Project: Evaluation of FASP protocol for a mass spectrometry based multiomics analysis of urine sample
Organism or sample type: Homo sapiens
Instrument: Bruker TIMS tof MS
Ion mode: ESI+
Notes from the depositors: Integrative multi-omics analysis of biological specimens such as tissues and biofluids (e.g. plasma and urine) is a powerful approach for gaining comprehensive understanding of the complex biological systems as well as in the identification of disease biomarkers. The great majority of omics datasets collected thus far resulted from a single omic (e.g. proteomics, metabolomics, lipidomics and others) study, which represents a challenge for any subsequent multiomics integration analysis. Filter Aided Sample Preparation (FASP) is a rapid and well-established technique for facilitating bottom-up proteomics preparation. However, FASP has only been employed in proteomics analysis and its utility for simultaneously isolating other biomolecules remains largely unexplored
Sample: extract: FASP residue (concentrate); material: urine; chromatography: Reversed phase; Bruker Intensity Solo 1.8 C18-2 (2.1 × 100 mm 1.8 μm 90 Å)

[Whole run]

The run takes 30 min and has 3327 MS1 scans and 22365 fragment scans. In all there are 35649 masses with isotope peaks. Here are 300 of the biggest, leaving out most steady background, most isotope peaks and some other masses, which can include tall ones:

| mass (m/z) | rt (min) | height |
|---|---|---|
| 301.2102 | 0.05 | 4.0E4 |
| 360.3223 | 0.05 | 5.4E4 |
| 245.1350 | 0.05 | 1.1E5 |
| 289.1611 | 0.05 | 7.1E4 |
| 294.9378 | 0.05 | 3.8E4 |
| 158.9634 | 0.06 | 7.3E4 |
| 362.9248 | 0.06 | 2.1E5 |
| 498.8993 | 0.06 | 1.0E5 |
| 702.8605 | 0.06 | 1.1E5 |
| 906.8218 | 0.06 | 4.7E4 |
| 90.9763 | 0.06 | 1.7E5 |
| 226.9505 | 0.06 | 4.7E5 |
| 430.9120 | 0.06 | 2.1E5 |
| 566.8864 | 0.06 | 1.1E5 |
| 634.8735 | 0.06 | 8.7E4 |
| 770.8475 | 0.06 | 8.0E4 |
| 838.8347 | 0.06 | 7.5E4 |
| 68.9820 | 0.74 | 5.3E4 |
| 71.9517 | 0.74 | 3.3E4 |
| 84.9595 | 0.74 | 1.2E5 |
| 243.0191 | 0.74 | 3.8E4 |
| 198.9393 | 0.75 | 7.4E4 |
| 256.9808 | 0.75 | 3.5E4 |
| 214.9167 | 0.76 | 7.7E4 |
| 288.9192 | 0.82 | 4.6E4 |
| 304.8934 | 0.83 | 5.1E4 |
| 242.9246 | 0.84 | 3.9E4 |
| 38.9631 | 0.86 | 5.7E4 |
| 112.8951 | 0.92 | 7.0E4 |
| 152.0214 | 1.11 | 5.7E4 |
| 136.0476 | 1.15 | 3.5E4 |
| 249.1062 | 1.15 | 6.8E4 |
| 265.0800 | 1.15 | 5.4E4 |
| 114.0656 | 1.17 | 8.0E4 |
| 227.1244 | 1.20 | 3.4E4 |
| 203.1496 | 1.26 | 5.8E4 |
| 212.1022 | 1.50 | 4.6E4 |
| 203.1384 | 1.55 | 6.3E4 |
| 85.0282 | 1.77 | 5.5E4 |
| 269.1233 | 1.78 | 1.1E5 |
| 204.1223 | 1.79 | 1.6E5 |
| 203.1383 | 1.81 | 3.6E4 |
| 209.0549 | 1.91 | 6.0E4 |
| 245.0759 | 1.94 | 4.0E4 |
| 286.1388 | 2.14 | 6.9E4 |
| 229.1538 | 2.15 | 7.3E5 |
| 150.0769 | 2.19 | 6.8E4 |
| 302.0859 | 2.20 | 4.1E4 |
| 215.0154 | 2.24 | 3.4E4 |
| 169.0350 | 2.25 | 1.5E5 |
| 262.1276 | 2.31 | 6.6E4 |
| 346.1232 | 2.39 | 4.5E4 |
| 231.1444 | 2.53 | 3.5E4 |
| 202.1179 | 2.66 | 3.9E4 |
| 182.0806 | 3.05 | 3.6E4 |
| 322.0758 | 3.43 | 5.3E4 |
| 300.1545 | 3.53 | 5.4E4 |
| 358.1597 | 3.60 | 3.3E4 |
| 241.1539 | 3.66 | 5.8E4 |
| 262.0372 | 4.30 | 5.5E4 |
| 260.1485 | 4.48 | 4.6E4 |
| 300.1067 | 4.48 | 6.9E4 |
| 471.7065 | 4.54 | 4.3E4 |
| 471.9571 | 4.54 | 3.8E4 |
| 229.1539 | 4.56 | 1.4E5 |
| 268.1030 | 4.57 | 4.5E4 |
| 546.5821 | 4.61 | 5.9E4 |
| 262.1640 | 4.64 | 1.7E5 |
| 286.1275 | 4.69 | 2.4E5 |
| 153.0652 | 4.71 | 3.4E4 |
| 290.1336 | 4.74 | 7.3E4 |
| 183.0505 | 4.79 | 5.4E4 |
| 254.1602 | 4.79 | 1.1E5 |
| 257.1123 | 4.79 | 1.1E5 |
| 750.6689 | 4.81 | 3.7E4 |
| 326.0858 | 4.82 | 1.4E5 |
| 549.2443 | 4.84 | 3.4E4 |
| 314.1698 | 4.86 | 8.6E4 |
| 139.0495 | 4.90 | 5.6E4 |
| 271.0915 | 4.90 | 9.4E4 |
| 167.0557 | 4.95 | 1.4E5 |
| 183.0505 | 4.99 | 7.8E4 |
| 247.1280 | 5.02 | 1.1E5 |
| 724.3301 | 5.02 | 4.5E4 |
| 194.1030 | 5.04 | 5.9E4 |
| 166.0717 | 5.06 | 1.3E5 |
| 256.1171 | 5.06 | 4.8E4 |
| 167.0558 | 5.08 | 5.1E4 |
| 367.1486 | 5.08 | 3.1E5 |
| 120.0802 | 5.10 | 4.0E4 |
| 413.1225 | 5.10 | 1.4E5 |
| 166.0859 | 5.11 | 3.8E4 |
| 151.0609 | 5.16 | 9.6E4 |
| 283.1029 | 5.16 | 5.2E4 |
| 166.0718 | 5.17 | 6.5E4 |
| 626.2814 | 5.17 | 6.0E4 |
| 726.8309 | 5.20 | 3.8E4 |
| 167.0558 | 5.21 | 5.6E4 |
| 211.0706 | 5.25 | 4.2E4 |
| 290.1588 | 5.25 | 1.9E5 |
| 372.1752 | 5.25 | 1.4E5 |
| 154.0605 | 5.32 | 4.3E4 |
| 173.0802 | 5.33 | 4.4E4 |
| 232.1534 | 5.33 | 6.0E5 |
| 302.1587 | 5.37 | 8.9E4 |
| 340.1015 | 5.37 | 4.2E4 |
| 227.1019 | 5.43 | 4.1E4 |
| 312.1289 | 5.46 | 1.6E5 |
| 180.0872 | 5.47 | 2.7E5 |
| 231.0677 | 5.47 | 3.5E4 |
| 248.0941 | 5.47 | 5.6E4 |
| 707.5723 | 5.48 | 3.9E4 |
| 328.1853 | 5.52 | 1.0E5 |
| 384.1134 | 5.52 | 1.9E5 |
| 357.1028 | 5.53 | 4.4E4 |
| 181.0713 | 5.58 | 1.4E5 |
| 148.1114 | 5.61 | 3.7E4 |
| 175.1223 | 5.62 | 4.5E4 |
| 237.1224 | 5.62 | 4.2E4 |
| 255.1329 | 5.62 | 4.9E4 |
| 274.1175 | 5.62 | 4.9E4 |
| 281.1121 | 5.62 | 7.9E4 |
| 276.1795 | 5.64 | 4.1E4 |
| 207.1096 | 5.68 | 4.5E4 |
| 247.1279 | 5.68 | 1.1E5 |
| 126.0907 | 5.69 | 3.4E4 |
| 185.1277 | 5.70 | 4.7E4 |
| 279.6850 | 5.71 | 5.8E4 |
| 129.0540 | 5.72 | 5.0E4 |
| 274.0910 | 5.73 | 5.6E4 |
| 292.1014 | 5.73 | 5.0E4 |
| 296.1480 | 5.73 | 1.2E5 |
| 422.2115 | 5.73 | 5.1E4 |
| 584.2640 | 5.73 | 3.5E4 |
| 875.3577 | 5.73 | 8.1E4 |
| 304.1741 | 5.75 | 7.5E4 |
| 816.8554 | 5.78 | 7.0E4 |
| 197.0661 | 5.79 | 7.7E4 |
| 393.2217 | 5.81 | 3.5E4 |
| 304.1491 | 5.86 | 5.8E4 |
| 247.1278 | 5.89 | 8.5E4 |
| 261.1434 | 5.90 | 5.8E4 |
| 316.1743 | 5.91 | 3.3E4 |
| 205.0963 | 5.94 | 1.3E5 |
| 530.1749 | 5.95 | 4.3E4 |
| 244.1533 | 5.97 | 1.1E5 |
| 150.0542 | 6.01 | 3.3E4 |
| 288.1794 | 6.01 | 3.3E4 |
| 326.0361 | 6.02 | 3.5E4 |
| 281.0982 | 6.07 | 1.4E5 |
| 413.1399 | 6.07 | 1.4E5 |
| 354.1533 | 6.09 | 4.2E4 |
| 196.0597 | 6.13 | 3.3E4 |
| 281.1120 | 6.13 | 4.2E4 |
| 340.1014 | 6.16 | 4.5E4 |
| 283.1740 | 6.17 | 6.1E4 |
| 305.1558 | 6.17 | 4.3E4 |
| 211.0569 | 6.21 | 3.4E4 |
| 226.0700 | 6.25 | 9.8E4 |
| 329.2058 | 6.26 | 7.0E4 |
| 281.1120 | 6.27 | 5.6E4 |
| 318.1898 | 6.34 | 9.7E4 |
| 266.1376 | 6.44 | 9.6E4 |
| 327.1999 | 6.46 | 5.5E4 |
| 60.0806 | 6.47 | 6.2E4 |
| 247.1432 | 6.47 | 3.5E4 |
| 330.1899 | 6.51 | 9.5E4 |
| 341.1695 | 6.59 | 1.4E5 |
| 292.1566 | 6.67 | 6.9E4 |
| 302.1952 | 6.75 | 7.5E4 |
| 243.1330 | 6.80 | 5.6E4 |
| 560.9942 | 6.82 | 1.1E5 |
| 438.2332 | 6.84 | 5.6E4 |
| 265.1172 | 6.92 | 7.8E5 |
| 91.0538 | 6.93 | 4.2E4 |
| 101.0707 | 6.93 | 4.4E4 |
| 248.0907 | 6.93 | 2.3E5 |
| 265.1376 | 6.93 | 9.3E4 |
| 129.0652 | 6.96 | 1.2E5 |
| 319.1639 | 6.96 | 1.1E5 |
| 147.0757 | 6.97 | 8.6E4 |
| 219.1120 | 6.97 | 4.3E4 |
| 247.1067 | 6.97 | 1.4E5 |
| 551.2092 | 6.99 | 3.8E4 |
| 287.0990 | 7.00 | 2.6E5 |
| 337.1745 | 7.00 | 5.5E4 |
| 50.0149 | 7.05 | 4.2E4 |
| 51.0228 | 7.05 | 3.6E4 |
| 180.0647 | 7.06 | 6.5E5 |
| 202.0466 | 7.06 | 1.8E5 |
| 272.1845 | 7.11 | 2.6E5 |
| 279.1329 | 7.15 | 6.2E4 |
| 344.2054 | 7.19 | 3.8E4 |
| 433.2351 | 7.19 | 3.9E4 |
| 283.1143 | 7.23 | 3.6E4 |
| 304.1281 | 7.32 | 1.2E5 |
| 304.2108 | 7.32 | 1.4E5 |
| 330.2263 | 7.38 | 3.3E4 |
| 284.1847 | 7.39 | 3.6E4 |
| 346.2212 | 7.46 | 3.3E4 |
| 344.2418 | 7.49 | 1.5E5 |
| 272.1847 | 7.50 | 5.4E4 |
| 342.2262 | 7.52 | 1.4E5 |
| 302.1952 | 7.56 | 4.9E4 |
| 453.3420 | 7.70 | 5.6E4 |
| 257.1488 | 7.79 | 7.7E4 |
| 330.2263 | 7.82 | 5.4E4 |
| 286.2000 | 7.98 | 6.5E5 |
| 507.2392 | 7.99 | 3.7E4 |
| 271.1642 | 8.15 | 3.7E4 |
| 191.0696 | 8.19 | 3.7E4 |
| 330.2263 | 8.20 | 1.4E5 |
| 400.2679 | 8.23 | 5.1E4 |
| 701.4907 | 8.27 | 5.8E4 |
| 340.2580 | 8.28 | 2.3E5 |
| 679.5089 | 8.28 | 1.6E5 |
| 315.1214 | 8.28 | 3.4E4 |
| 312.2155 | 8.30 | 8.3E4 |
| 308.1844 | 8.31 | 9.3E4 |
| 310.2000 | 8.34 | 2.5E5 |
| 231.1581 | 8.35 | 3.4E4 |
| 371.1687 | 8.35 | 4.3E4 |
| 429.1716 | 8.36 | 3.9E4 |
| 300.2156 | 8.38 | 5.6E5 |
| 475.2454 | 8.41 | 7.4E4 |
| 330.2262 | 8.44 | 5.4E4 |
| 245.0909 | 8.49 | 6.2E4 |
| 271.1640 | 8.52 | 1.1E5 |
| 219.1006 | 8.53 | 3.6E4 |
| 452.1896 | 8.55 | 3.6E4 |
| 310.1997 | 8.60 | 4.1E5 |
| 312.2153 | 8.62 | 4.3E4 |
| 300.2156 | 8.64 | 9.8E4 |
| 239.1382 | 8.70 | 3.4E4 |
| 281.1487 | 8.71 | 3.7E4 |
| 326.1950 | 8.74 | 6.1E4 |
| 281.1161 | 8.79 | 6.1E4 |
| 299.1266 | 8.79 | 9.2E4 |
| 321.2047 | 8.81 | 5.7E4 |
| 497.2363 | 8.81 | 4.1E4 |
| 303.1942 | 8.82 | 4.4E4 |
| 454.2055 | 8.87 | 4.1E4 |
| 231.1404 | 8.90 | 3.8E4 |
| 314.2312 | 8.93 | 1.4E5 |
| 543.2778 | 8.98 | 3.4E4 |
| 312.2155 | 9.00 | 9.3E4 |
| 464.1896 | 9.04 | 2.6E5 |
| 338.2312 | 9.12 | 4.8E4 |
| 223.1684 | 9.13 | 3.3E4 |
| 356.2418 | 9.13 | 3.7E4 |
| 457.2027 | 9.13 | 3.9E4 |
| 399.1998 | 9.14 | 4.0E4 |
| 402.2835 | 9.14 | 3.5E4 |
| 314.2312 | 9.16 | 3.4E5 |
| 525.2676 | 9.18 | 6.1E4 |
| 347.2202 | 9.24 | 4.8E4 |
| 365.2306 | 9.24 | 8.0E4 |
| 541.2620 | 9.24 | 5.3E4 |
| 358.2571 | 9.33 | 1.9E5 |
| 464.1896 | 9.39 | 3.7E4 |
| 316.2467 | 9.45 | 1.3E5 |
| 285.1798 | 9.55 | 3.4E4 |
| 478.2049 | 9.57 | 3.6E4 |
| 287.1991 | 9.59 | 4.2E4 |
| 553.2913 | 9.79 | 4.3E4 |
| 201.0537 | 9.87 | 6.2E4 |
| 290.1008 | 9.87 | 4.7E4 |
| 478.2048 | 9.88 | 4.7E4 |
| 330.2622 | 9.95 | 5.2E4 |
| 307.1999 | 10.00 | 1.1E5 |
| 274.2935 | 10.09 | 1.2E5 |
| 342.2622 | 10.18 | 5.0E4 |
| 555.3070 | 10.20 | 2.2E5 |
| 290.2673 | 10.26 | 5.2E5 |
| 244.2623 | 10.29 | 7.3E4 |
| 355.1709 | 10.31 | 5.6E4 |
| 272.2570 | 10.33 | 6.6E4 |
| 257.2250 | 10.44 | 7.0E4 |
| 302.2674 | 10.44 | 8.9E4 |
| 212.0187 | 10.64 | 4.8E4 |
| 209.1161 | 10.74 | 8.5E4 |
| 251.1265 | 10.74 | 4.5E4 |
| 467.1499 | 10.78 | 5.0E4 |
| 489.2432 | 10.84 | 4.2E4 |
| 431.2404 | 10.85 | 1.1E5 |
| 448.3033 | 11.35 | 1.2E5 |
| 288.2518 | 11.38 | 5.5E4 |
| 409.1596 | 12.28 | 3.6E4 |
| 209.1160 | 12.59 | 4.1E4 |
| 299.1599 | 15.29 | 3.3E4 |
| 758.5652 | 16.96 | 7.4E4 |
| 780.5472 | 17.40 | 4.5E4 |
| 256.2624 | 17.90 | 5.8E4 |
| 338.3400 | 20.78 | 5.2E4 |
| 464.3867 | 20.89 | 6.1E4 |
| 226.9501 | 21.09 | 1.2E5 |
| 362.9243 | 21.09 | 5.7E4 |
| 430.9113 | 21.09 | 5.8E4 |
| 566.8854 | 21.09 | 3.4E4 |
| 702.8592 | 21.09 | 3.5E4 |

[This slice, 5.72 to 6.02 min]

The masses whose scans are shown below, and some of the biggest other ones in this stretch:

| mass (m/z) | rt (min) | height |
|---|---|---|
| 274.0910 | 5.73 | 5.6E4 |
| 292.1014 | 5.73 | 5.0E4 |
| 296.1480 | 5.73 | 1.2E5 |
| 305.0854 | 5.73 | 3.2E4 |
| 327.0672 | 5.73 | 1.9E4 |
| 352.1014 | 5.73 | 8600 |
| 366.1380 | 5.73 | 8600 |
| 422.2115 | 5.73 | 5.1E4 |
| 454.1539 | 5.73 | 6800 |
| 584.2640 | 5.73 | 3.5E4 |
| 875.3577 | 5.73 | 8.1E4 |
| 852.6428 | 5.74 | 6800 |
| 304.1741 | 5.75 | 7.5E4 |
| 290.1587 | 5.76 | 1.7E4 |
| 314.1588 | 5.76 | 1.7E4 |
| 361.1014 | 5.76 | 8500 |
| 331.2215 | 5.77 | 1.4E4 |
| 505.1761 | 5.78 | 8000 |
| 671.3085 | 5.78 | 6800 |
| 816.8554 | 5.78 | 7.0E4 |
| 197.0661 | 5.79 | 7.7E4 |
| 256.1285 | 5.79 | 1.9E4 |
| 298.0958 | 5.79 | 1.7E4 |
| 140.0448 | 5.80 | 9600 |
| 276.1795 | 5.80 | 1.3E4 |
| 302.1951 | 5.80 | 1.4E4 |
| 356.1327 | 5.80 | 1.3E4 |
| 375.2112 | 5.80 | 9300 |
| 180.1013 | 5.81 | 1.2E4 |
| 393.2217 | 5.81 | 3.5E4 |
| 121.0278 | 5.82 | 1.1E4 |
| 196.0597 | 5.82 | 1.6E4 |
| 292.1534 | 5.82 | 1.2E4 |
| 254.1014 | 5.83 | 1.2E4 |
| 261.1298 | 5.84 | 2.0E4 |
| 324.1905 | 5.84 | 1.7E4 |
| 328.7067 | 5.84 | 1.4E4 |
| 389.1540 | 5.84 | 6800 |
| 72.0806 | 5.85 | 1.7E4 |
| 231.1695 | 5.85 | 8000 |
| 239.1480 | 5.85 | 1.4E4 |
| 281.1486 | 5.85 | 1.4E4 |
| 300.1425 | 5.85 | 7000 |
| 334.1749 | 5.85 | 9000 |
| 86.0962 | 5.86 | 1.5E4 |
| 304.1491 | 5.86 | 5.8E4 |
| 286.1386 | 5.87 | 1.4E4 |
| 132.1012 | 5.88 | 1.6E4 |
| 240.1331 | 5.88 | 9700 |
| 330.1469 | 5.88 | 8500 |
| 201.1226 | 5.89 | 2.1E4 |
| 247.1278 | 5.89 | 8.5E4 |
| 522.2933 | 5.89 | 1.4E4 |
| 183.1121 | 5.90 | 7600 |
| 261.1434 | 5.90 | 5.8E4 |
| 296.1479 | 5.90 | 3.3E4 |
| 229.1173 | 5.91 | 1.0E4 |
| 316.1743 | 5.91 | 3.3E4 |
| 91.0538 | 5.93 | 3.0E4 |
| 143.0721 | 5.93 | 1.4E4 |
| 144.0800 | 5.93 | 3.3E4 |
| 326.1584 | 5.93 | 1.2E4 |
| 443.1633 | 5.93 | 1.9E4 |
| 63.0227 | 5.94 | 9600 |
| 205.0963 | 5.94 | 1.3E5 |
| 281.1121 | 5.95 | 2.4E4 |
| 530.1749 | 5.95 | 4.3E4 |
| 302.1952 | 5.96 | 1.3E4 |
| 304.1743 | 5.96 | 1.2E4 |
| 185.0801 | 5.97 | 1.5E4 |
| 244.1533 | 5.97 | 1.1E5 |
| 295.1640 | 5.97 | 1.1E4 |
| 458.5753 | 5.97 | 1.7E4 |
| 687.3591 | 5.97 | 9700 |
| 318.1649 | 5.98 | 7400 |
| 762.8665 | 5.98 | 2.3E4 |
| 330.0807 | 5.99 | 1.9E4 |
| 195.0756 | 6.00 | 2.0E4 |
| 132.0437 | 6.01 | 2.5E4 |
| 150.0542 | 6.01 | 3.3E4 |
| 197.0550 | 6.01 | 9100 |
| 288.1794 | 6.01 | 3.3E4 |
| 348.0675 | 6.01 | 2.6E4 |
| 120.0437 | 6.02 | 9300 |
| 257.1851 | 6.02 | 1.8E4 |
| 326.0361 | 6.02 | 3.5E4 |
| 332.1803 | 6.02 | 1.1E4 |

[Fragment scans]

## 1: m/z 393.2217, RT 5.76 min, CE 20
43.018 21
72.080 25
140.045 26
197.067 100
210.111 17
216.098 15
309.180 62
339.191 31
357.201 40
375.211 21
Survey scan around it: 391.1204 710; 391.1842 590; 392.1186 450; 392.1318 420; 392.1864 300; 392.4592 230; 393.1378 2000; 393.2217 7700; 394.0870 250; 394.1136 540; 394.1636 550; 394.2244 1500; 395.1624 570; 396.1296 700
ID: Best ion formula, uncertain: C17H33N2O8+.
Peaks: 43.018: C2H3O+ | 72.080: C4H10N+ | 197.067: C9H11NO4+• | 210.111: C11H16NO3+ | 309.180: C16H25N2O4+ | 339.191: C17H27N2O5+ | 357.201: C17H29N2O6+ | 375.211: C17H31N2O7+

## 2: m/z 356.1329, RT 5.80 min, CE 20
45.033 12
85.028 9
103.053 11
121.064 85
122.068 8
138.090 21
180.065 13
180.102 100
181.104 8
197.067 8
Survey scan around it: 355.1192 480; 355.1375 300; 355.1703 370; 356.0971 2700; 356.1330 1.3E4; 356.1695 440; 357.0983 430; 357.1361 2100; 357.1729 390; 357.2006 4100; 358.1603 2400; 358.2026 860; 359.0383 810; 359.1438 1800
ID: Ion C16H22NO8+, likely [M+H]+ of C16H21NO8; structure open. Class: Organooxygen compounds.
Ranked candidates for C16H21NO8 [M+H]+: CC(=O)NCCc1ccc(OC2OC(C(=O)O)C(O)C(O)C2O)cc1 (in silico): 21% | none of these: 79%
Peaks: 45.033: C2H5O+ | 85.028: C4H5O2+ | 103.053: C8H7+ | 121.064: C8H9O+ | 138.090: C8H12NO+ | 180.065: C9H10NO3+ | 180.102: C10H14NO2+

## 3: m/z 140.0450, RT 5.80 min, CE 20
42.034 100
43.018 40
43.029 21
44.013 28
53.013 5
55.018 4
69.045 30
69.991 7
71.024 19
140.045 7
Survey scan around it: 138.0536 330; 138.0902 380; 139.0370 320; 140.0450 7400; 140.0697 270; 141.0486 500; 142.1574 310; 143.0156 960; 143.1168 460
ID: Ion formula C5H6N3O2+; adduct and structure open. Possibly formed in the source.
Peaks: 42.034: C2H4N+ | 43.018: C2H3O+ | 44.013: CH2NO+ | 53.013: C2HN2+ | 55.018: C3H3O+ | 69.045: C3H5N2+ | 71.024: C2H3N2O+ | 140.045: precursor

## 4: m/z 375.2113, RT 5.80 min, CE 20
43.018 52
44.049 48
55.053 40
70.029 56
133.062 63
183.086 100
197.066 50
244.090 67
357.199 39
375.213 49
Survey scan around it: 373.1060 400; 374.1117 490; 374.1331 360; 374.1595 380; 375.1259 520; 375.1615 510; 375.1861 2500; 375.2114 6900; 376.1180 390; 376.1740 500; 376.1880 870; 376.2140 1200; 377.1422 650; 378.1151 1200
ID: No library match. Formula: undetermined. By mass alone: 44.049 C2H6N+, 43.018 C2H3O+.

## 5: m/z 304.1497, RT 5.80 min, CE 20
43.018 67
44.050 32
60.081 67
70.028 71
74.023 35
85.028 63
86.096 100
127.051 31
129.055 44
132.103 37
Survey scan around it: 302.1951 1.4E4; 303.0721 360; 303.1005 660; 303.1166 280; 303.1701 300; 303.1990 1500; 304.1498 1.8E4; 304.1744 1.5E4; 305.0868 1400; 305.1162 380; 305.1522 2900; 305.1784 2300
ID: Ion C12H22N3O6+, likely [M+H]+ of C12H21N3O6; structure open.
Peaks: 43.018: C2H3O+ | 44.050: C2H6N+ | 60.081: C3H10N+ | 70.028: C3H4NO+ | 74.023: C2H4NO2+ | 85.028: C4H5O2+ | 86.096: C5H12N+ | 127.051: C5H7N2O2+ | 129.055: C6H9O3+

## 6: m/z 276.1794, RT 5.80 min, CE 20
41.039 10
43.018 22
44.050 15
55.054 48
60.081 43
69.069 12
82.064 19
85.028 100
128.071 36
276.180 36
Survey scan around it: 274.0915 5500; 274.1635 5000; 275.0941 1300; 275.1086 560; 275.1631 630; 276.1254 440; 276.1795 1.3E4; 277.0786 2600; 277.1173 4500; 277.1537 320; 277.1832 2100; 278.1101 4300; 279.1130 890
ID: CAR 6:0;O, C13H25NO5, [M+H]+; acylcarnitine by its class-specific fragments.
Peaks: 41.039: C3H5+ | 43.018: C2H3O+ | 44.050: C2H6N+ | 55.054: C4H7+ | 60.081: C3H10N+ | 69.069: C5H9+ | 82.064: C5H8N+ | 85.028: C4H5O2+ | 128.071: C6H10NO2+ | 276.180: precursor

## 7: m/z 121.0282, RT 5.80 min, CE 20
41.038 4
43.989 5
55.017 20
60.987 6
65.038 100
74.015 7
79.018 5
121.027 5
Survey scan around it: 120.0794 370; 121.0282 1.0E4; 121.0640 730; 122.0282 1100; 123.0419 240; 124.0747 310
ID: Best ion formula, uncertain: C7H5O2+.
Peaks: 55.017: C3H3O+ | 65.038: C5H5+ | 79.018: C5H3O+ | 121.027: precursor

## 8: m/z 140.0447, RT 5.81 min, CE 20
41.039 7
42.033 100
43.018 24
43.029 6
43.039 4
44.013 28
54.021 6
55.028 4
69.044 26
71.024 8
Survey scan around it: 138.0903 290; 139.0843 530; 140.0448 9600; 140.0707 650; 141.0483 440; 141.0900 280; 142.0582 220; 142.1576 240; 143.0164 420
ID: Ion formula C5H6N3O2+; adduct and structure open. Possibly formed in the source.
Peaks: 41.039: C3H5+ | 42.033: C2H4N+ | 43.018: C2H3O+ | 44.013: CH2NO+ | 69.044: C3H5N2+ | 71.024: C2H3N2O+

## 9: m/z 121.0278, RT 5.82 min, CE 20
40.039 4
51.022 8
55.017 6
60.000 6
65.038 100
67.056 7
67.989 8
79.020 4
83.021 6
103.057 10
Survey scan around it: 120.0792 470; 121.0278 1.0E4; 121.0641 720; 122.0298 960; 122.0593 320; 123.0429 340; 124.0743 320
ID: Ion formula C7H5O2+; adduct and structure open. Possibly formed in the source.
Peaks: 51.022: C4H3+ | 55.017: C3H3O+ | 65.038: C5H5+

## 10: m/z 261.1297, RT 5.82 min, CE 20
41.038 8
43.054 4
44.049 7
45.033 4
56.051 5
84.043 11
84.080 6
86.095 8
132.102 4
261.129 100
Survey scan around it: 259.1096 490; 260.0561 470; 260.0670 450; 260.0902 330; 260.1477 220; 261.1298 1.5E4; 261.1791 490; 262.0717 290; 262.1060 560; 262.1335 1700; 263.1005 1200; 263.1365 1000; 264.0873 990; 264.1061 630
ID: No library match. Formula: undetermined. By mass alone: 84.080 C5H10N+, 45.033 C2H5O+, 44.049 C2H6N+, 43.054 C3H7+, 41.038 C3H5+. Possible markers: 84.080 (lysine or pipecolate immonium).

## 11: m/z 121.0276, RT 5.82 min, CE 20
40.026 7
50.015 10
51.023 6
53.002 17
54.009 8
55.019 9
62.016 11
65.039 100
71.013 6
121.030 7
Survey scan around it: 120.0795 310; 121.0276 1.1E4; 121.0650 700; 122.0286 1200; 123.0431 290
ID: Ion formula C7H5O2+; adduct and structure open.
Peaks: 51.023: C4H3+ | 53.002: C3HO+ | 65.039: C5H5+ | 71.013: C3H3O2+

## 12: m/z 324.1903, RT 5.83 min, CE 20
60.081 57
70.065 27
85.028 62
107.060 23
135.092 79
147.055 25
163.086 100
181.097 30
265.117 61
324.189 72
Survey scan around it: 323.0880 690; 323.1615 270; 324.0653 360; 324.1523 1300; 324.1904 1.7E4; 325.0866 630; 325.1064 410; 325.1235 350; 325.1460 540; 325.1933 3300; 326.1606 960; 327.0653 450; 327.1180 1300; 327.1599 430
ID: Best ion formula, uncertain: C16H26N3O4+.
Peaks: 60.081: C3H10N+ | 70.065: C4H8N+ | 85.028: C4H5O2+ | 107.060: C6H7N2+ | 135.092: C8H11N2+ | 147.055: C8H7N2O+ | 163.086: C9H11N2O+ | 181.097: C9H13N2O2+ | 265.117: C13H17N2O4+ | 324.189: precursor

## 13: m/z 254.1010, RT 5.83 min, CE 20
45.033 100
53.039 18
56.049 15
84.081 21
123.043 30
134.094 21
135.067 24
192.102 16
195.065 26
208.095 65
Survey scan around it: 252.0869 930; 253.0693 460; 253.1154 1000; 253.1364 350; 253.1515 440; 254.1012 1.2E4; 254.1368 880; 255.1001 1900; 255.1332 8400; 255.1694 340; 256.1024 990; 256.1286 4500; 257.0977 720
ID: Ion C12H16NO5+, likely [M+H]+ of C12H15NO5; structure open.
Peaks: 45.033: C2H5O+ | 53.039: C4H5+ | 56.049: C3H6N+ | 84.081: C5H10N+ | 123.043: C7H7O2+ | 135.067: C8H9NO+• | 195.065: C10H11O4+ | 208.095: C11H14NO3+

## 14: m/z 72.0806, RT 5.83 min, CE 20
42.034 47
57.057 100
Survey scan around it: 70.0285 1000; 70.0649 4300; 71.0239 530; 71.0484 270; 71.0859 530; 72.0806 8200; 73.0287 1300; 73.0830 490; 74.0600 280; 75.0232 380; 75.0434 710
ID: Ion formula C4H10N+; adduct and structure open. This scan alone may not settle the call.
Ranked candidates: Dimethylethanolamine, CN(C)CCO as [M+H-H2O]+: 16% | 1,2-dimethylaziridine, CC1CN1C as [M+H]+: 3% | none of these: 81%
Peaks: 42.034: C2H4N+

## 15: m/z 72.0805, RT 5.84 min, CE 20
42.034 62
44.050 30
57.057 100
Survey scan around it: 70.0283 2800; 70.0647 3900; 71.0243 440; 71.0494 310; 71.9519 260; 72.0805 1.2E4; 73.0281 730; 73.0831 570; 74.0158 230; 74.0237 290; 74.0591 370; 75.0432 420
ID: Ion C4H10N+, likely [M+H]+ of C4H9N; structure open.
Ranked candidates: Dimethylethanolamine, CN(C)CCO as [M+H-H2O]+: 18% | 1,2-dimethylaziridine, CC1CN1C as [M+H]+: 4% | none of these: 78%
Peaks: 42.034: C2H4N+ | 44.050: C2H6N+

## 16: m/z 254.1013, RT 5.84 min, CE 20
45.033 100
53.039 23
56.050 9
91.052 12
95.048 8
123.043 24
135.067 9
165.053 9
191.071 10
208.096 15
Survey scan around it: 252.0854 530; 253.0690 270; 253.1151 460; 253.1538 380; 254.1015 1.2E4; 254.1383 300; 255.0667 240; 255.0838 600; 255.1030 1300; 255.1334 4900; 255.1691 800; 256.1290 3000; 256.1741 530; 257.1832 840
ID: Ion C12H16NO5+, likely [M+H]+ of C12H15NO5; structure open.
Peaks: 45.033: C2H5O+ | 53.039: C4H5+ | 56.050: C3H6N+ | 95.048: C6H7O+ | 123.043: C7H7O2+ | 208.096: C11H14NO3+

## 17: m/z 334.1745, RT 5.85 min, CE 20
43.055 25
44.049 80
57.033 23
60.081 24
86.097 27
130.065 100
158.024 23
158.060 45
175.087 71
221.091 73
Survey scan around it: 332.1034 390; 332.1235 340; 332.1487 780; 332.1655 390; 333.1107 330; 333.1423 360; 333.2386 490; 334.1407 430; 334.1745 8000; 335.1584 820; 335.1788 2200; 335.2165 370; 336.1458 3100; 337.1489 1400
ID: Best ion formula, uncertain: C17H24N3O4+.
Ranked candidates for C17H23N3O4 [M+H]+: CC(C)CC(NC(=O)C(N)CC1C(=O)Nc2ccccc21)C(=O)O: 19% | CC1NC(CNC(=O)Cc2c[nH]c3ccccc23)C(O)C(O)C1O: 3% | none of these: 78%
Peaks: 44.049: C2H6N+ | 57.033: C3H5O+ | 60.081: C3H10N+ | 130.065: C9H8N+ | 158.060: C10H8NO+ | 221.091: C11H13N2O3+

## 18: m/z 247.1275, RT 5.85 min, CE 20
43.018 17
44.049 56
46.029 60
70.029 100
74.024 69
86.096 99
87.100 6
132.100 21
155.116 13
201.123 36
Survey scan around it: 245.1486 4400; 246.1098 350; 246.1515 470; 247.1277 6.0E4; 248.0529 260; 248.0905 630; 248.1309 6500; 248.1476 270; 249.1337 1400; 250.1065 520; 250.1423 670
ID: Ion C10H19N2O5+, likely [M+H]+ of C10H18N2O5; structure open.
Ranked candidates for C10H18N2O5 [M+H]+: beta-Aspartylleucine, CC(C)CC(NC(=O)CC(N)C(=O)O)C(=O)O: 35% | none of these: 65%
Peaks: 43.018: C2H3O+ | 44.049: C2H6N+ | 46.029: CH4NO+ | 70.029: C3H4NO+ | 74.024: C2H4NO2+ | 86.096: C5H12N+ | 155.116: C8H15N2O+ | 201.123: C9H17N2O3+

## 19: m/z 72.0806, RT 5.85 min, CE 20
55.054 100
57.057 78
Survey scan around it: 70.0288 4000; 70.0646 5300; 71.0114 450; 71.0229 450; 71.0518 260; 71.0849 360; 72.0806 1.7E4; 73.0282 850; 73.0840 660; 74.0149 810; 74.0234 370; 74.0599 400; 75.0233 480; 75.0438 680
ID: Ion formula C4H10N+; adduct and structure open. Possibly formed in the source.
Peaks: 55.054: C4H7+

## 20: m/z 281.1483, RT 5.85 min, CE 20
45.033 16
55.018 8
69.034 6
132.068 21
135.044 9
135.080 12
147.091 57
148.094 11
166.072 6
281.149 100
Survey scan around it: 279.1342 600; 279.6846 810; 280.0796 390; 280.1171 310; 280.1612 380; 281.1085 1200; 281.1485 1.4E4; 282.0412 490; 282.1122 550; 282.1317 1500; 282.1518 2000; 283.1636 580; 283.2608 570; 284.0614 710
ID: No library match. Formula candidates: C14H21N2O4+ 0.42. By mass alone: 147.091 C9H11N2+, 135.080 C9H11O+, 55.018 C3H3O+, 45.033 C2H5O+.

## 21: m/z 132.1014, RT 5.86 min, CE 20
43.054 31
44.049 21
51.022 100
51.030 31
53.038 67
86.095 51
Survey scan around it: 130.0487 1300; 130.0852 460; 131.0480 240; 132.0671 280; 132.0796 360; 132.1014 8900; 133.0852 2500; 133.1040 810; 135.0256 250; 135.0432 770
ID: Ion formula C6H14NO2+; adduct and structure open.
Ranked candidates for C6H13NO2 [M+H]+: Leucine, CC(C)CC(N)C(=O)O: 12% | Isoleucine, CCC(C)C(N)C(=O)O: 4% | N-Methylvaline, CNC(C(=O)O)C(C)C: 4% | none of these: 80%
Peaks: 43.054: C3H7+ | 44.049: C2H6N+ | 51.022: C4H3+ | 53.038: C4H5+ | 86.095: C5H12N+

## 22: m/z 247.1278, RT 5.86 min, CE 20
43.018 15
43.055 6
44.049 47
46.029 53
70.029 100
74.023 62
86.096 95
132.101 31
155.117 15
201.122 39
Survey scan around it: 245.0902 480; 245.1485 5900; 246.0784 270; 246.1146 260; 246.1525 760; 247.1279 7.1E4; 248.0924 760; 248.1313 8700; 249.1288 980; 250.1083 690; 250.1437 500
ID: Ion C10H19N2O5+, likely [M+H]+ of C10H18N2O5; structure open.
Ranked candidates for C10H18N2O5 [M+H]+: beta-Aspartylleucine, CC(C)CC(NC(=O)CC(N)C(=O)O)C(=O)O: 50% | none of these: 50%
Peaks: 43.018: C2H3O+ | 43.055: C3H7+ | 44.049: C2H6N+ | 46.029: CH4NO+ | 70.029: C3H4NO+ | 74.023: C2H4NO2+ | 86.096: C5H12N+ | 132.101: C6H14NO2+ | 155.117: C8H15N2O+ | 201.122: C9H17N2O3+

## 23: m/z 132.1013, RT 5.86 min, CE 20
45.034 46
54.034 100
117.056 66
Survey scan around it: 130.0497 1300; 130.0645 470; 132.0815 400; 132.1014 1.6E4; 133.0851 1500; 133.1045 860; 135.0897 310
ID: Appears at about the same time as scan 22, whose fragments include this mass, so it may be a piece formed before the scan. From this scan alone: Ion formula C6H14NO2+; adduct and structure open.
Peaks: 45.034: C2H5O+ | 54.034: C3H4N+

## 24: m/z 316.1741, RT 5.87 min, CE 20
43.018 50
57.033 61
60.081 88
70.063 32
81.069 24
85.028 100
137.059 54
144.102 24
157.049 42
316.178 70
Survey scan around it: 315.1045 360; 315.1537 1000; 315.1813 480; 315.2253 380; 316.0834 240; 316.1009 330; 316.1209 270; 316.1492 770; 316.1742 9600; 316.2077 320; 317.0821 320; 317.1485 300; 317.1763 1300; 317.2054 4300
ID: [M+H]+ of CAR 8:2;O2, C15H25NO6 (rule-based lipid annotation).
Peaks: 43.018: C2H3O+ | 57.033: C3H5O+ | 60.081: C3H10N+ | 81.069: C6H9+ | 85.028: C4H5O2+ | 137.059: C8H9O2+ | 144.102: C7H14NO2+ | 157.049: C7H9O4+

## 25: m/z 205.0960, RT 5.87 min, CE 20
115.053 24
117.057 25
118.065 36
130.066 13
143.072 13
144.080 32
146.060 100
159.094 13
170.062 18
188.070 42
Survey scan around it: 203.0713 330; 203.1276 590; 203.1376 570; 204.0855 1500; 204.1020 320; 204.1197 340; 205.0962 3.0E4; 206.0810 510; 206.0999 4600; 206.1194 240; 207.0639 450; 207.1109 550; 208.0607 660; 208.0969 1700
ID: Putatively Tryptophan (C11H12N2O2, [M+H]+): NC(Cc1c[nH]c2ccccc12)C(=O)O Isomers are not excluded.
Peaks: 115.053: C9H7+ | 117.057: C8H7N+• | 118.065: C8H8N+ (*c1c[nH]c2ccccc12) | 143.072: C10H9N+• | 144.080: C10H10N+ | 146.060: C9H8NO+ | 188.070: C11H10NO2+

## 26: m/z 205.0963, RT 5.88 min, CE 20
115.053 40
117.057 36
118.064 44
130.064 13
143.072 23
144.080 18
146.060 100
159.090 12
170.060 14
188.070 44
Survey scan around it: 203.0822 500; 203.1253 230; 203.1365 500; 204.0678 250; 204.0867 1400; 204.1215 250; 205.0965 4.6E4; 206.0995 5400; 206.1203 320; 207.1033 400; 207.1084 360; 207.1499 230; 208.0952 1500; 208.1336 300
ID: Neutral formula C11H12N2O2 ([M+H]+); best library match Tryptophan, SMILES NC(Cc1c[nH]c2ccccc12)C(=O)O.
Peaks: 115.053: C9H7+ | 117.057: C8H7N+• | 118.064: C8H8N+ (*c1c[nH]c2ccccc12) | 130.064: C9H8N+ indolylmethyl (quinolinium) | 143.072: C10H9N+• | 144.080: C10H10N+ | 146.060: C9H8NO+ | 170.060: C11H8NO+ | 188.070: C11H10NO2+

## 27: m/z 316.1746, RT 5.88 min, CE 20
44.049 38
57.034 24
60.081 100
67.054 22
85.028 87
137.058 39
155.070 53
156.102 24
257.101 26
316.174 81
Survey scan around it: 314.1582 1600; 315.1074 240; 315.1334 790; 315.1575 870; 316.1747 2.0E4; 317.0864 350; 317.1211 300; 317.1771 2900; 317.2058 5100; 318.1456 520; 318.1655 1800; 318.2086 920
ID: Level 3: CAR 8:2;O2 | C15H25NO6 | [M+H]+.
Peaks: 44.049: C2H6N+ | 57.034: C3H5O+ | 60.081: C3H10N+ | 67.054: C5H7+ | 85.028: C4H5O2+ | 137.058: C8H9O2+ | 155.070: C8H11O3+ | 156.102: C8H14NO2+ | 257.101: C12H17O6+ | 316.174: precursor

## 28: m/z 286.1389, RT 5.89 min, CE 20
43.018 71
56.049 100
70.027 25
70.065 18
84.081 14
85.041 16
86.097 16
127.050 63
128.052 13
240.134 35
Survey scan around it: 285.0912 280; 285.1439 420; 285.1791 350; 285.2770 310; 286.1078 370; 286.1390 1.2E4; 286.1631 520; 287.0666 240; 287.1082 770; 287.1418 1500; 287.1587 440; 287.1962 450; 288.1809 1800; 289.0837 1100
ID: Best ion formula, uncertain: C12H20N3O5+. This scan alone may not settle the call.
Peaks: 43.018: C2H3O+ | 56.049: C3H6N+ | 70.065: C4H8N+ | 84.081: C5H10N+ | 127.050: C5H7N2O2+ | 240.134: C11H18N3O3+

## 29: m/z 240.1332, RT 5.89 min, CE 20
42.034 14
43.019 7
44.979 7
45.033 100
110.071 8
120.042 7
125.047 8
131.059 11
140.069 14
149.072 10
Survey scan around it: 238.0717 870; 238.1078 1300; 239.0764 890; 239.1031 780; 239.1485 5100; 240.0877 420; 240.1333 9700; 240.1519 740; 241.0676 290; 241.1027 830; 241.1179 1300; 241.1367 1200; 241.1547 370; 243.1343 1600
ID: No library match. Formula candidates: C11H18N3O3+ 0.24. By mass alone: 110.071 C5H8N3+, 45.033 C2H5O+, 42.034 C2H4N+.

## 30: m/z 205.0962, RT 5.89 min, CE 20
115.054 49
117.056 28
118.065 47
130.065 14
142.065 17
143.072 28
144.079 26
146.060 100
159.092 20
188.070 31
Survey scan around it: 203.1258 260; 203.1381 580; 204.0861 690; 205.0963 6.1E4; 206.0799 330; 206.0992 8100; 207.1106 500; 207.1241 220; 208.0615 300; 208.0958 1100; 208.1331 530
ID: [M+H]+, C11H12N2O2, c12ccccc1[nH]cc2CC(N)C(=O)O, Tryptophan [level 2].
Peaks: 115.054: C9H7+ | 117.056: C8H7N+• | 118.065: C8H8N+ (*c1c[nH]c2ccccc12) | 130.065: C9H8N+ indolylmethyl (quinolinium) | 142.065: C10H8N+ | 143.072: C10H9N+• | 146.060: C9H8NO+ | 188.070: C11H10NO2+

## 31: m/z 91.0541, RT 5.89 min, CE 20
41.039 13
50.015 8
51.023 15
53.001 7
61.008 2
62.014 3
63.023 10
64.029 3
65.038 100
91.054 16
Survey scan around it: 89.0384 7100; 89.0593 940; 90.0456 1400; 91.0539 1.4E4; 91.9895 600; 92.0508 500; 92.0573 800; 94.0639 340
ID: Ion formula C7H7+; adduct and structure open.
Peaks: 41.039: C3H5+ | 51.023: C4H3+ | 63.023: C5H3+ | 65.038: C5H5+ | 91.054: precursor

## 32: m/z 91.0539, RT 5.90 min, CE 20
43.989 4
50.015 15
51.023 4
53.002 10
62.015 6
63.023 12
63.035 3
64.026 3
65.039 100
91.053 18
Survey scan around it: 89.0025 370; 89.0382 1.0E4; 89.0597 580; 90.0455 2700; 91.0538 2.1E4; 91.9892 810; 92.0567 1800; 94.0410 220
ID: Ion formula C7H7+; adduct and structure open.
Peaks: 50.015: C4H2+• | 63.023: C5H3+ | 65.039: C5H5+ | 91.053: precursor

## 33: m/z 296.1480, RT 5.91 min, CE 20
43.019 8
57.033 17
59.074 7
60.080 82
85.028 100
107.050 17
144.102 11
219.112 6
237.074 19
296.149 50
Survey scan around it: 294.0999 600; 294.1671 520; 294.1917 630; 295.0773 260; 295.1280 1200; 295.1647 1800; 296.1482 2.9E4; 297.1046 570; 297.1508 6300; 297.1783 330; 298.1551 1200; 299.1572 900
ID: Ion formula C15H22NO5+; adduct and structure open. Class: Fatty Acyls.
Ranked candidates for C15H21NO5 [M+H]+: 4-hydroxyphenylacetoylcarnitine, C[N+](C)(C)CC(CC(=O)[O-])OC(=O)Cc1ccc(O)cc1: 27% | C[N+](C)(C)CC(CC(=O)[O-])OC(=O)Cc1cccc(O)c1 (in silico): 3% | none of these: 70%
Peaks: 57.033: C3H5O+ | 60.080: C3H10N+ | 85.028: C4H5O2+ | 144.102: C7H14NO2+ | 296.149: precursor

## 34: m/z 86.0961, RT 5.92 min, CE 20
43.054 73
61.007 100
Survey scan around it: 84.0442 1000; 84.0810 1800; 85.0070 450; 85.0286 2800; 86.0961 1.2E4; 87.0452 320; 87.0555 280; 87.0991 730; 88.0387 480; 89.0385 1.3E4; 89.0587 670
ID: Ion formula C5H12N+; adduct and structure open. Possibly formed in the source. Some main peaks are unassigned, so the spectrum may be mixed.

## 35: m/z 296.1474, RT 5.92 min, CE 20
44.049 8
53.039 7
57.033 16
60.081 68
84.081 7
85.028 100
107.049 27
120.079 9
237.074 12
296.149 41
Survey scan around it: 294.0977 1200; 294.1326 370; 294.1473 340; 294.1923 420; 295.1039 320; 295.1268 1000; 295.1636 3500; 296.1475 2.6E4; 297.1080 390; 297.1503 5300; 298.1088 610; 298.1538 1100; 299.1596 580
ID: Ion formula C15H22NO5+; adduct and structure open.
Ranked candidates for C15H21NO5 [M+H]+: 4-hydroxyphenylacetoylcarnitine, C[N+](C)(C)CC(CC(=O)[O-])OC(=O)Cc1ccc(O)cc1: 27% | C[N+](C)(C)CC(CC(=O)[O-])OC(=O)Cc1cccc(O)c1 (in silico): 3% | none of these: 70%
Peaks: 44.049: C2H6N+ | 53.039: C4H5+ | 57.033: C3H5O+ | 60.081: C3H10N+ | 84.081: C5H10N+ | 85.028: C4H5O2+ | 107.049: C7H7O+ | 237.074: C12H13O5+ | 296.149: precursor

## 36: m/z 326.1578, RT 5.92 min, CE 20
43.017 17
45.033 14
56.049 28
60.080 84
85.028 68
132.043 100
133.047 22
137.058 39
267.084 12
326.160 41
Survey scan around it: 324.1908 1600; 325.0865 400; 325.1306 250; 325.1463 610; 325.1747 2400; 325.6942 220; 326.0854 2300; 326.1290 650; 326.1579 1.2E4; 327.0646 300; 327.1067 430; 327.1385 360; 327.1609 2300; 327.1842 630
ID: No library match. Formula: undetermined. Mass differences fit C3H9N to 267.084. By mass alone: 85.028 C4H5O2+, 60.080 C3H10N+, 56.049 C3H6N+, 45.033 C2H5O+. Possible markers: 85.028 (the acylcarnitine marker).

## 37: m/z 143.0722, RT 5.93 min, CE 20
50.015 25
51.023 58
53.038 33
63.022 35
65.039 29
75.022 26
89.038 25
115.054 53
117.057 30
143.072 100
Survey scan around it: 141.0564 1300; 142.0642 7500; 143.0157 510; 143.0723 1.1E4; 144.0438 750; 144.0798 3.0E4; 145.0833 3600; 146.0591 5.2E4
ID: Comes out with scan 25, whose fragments include this mass, so it may be a piece broken off in the ion source. Going by this scan only: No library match. Formula: undetermined. By mass alone: 115.054 C9H7+, 89.038 C7H5+, 65.039 C5H5+.

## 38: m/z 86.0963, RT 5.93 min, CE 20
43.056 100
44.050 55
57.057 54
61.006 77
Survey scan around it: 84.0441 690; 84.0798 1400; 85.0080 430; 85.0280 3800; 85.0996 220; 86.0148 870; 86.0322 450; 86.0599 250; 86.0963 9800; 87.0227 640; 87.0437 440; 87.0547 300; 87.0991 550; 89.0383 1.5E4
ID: Best ion formula, uncertain: C5H12N+. Possibly formed in the source.

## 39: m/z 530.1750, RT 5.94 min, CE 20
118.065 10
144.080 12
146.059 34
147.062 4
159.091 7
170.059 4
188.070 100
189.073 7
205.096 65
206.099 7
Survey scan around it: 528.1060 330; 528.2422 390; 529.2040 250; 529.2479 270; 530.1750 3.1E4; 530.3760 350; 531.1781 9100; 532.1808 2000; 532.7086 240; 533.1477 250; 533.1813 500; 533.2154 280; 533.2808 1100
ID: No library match. Formula: undetermined. By mass alone: 159.091 C10H11N2+, 144.080 C10H10N+, 118.065 C8H8N+.

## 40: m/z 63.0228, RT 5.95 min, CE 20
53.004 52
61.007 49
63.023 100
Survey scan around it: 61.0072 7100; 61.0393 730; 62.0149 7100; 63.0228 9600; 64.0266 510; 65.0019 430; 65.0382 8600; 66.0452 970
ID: Appears at about the same time as scan 32, whose fragments include this mass, so it may be a piece formed before the scan. From this scan alone: Ion formula C5H3+; adduct and structure open. Possibly formed in the source.

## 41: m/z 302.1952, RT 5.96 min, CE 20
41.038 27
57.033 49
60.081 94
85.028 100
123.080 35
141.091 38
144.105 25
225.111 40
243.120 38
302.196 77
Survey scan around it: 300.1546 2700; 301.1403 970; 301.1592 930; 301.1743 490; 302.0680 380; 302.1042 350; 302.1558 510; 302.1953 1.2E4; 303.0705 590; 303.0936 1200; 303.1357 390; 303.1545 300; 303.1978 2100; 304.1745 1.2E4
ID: CAR 8:1;O, C15H27NO5, [M+H]+; acylcarnitine by its class-specific fragments.
Peaks: 41.038: C3H5+ | 57.033: C3H5O+ | 60.081: C3H10N+ | 85.028: C4H5O2+ | 123.080: C8H11O+ | 141.091: C8H13O2+ | 225.111: C12H17O4+ | 302.196: precursor

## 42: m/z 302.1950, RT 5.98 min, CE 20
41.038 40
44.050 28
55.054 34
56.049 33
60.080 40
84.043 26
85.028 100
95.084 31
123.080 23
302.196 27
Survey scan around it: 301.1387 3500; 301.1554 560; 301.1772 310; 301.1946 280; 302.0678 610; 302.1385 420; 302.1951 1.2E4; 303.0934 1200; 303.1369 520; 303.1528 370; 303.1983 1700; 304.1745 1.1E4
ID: [M+H]+ of CAR 8:1;O, C15H27NO5 (rule-based lipid annotation).
Peaks: 41.038: C3H5+ | 44.050: C2H6N+ | 55.054: C4H7+ | 56.049: C3H6N+ | 60.080: C3H10N+ | 84.043: C4H6NO+ | 85.028: C4H5O2+ | 95.084: C7H11+ | 123.080: C8H11O+ | 302.196: precursor

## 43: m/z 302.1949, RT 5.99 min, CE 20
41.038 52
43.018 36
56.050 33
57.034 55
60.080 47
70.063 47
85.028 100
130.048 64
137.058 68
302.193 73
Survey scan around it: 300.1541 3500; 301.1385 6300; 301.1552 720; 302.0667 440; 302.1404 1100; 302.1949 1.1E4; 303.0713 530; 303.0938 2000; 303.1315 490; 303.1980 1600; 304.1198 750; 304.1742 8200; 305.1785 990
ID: acylcarnitine; CAR 8:1;O; C15H27NO5; [M+H]+.
Peaks: 41.038: C3H5+ | 43.018: C2H3O+ | 56.050: C3H6N+ | 57.034: C3H5O+ | 60.080: C3H10N+ | 85.028: C4H5O2+ | 302.193: precursor

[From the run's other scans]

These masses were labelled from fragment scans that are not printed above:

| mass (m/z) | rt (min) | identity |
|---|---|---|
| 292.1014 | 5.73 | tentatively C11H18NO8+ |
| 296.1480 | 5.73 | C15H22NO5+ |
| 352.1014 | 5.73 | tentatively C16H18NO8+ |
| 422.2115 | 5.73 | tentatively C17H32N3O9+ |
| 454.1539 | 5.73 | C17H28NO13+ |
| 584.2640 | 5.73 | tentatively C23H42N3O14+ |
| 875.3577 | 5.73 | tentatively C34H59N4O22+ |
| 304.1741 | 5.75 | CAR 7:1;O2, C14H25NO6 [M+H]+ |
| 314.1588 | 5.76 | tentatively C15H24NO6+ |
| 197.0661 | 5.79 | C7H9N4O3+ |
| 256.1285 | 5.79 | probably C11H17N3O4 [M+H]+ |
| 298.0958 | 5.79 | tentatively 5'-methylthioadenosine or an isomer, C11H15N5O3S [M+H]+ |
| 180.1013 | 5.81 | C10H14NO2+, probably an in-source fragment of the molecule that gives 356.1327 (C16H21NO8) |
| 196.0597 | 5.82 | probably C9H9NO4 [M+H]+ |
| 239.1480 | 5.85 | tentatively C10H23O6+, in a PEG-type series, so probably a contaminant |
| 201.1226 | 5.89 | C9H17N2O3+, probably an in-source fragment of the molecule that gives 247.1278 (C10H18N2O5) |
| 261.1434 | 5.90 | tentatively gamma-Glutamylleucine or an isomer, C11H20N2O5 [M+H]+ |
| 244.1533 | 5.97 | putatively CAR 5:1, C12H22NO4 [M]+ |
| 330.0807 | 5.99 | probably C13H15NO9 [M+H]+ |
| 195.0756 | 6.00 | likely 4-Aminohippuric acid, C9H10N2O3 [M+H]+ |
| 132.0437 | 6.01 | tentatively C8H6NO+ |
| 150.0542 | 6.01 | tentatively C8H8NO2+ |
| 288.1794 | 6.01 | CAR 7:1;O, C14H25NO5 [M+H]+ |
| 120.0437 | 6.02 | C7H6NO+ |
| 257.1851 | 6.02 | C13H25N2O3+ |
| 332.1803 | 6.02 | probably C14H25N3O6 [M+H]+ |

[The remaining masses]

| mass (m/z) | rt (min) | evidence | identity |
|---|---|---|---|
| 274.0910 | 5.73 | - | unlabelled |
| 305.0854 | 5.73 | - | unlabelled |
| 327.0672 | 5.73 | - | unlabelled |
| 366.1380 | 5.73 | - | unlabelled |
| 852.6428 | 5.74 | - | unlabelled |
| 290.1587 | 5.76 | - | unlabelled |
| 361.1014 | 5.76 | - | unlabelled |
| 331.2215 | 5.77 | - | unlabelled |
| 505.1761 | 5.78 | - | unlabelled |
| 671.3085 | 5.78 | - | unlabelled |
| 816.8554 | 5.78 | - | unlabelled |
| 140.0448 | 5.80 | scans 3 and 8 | C5H6N3O2+ |
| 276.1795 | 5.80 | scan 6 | CAR 6:0;O, C13H25NO5 [M+H]+ |
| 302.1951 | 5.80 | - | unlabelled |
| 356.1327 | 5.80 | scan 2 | probably C16H21NO8 [M+H]+ |
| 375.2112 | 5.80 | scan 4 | unlabelled |
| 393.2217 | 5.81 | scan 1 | tentatively C17H33N2O8+ |
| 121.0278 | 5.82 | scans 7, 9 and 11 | tentatively C7H5O2+ |
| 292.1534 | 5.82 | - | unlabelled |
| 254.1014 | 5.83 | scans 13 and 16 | probably C12H15NO5 [M+H]+ |
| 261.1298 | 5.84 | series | probably a PEG-type polymer or detergent, in a series with steps of C2H4O |
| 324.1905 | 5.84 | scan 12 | tentatively C16H26N3O4+ |
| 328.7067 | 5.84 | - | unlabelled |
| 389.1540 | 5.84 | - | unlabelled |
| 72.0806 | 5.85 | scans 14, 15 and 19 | probably C4H9N [M+H]+ |
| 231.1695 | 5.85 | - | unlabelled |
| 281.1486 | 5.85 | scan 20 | unlabelled |
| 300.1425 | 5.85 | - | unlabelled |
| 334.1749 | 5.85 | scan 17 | tentatively C17H24N3O4+ |
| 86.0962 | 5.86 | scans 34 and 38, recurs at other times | probably C5H12N+ (the spectrum may be mixed) (perhaps background, or a peak's tail) |
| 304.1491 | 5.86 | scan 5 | probably C12H21N3O6 [M+H]+ |
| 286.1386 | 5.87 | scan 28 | tentatively C12H20N3O5+ |
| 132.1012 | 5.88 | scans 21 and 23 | C6H14NO2+ |
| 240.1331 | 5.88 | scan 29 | unlabelled |
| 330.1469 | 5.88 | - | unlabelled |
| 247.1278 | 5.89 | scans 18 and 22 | probably C10H18N2O5 [M+H]+ |
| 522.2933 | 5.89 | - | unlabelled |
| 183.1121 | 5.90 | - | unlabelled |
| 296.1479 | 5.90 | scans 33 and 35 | C15H22NO5+ |
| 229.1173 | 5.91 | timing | probably [M+H-H2O]+ of the molecule that gives 247.1278 (C10H18N2O5) |
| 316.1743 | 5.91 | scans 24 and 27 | CAR 8:2;O2, C15H25NO6 [M+H]+ |
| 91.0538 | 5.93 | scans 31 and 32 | C7H7+ |
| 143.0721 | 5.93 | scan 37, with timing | probably an in-source fragment of the molecule that gives 205.0963 (putatively Tryptophan) |
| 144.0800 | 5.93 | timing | probably an in-source fragment of the molecule that gives 205.0963 (putatively Tryptophan) |
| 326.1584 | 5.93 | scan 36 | unlabelled |
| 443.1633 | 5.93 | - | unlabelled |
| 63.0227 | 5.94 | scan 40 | probably C5H3+ |
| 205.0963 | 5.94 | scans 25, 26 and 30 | putatively Tryptophan, C11H12N2O2 [M+H]+ |
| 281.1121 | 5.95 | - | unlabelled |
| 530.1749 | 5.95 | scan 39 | unlabelled |
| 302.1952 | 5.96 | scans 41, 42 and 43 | CAR 8:1;O, C15H27NO5 [M+H]+ |
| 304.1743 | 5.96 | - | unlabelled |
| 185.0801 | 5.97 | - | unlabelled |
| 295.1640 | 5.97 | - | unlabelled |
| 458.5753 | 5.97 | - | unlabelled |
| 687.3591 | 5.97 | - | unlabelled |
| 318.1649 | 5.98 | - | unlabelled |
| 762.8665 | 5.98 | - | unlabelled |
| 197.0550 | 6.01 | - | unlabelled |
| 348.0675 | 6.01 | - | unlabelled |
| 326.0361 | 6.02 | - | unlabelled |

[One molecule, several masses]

- At 5.80 min, 2 masses probably come from one molecule, C16H21NO8: 356.1327 [M+H]+ and 180.1013 fragment.
- At 5.89 min, 3 masses probably come from one molecule, C10H18N2O5: 247.1278 [M+H]+, 229.1173 [M+H-H2O]+ and 201.1226 fragment.
- At 5.94 min, 3 masses probably come from one molecule, putatively Tryptophan (C11H12N2O2): 205.0963 [M+H]+, 143.0721 fragment and 144.0800 fragment.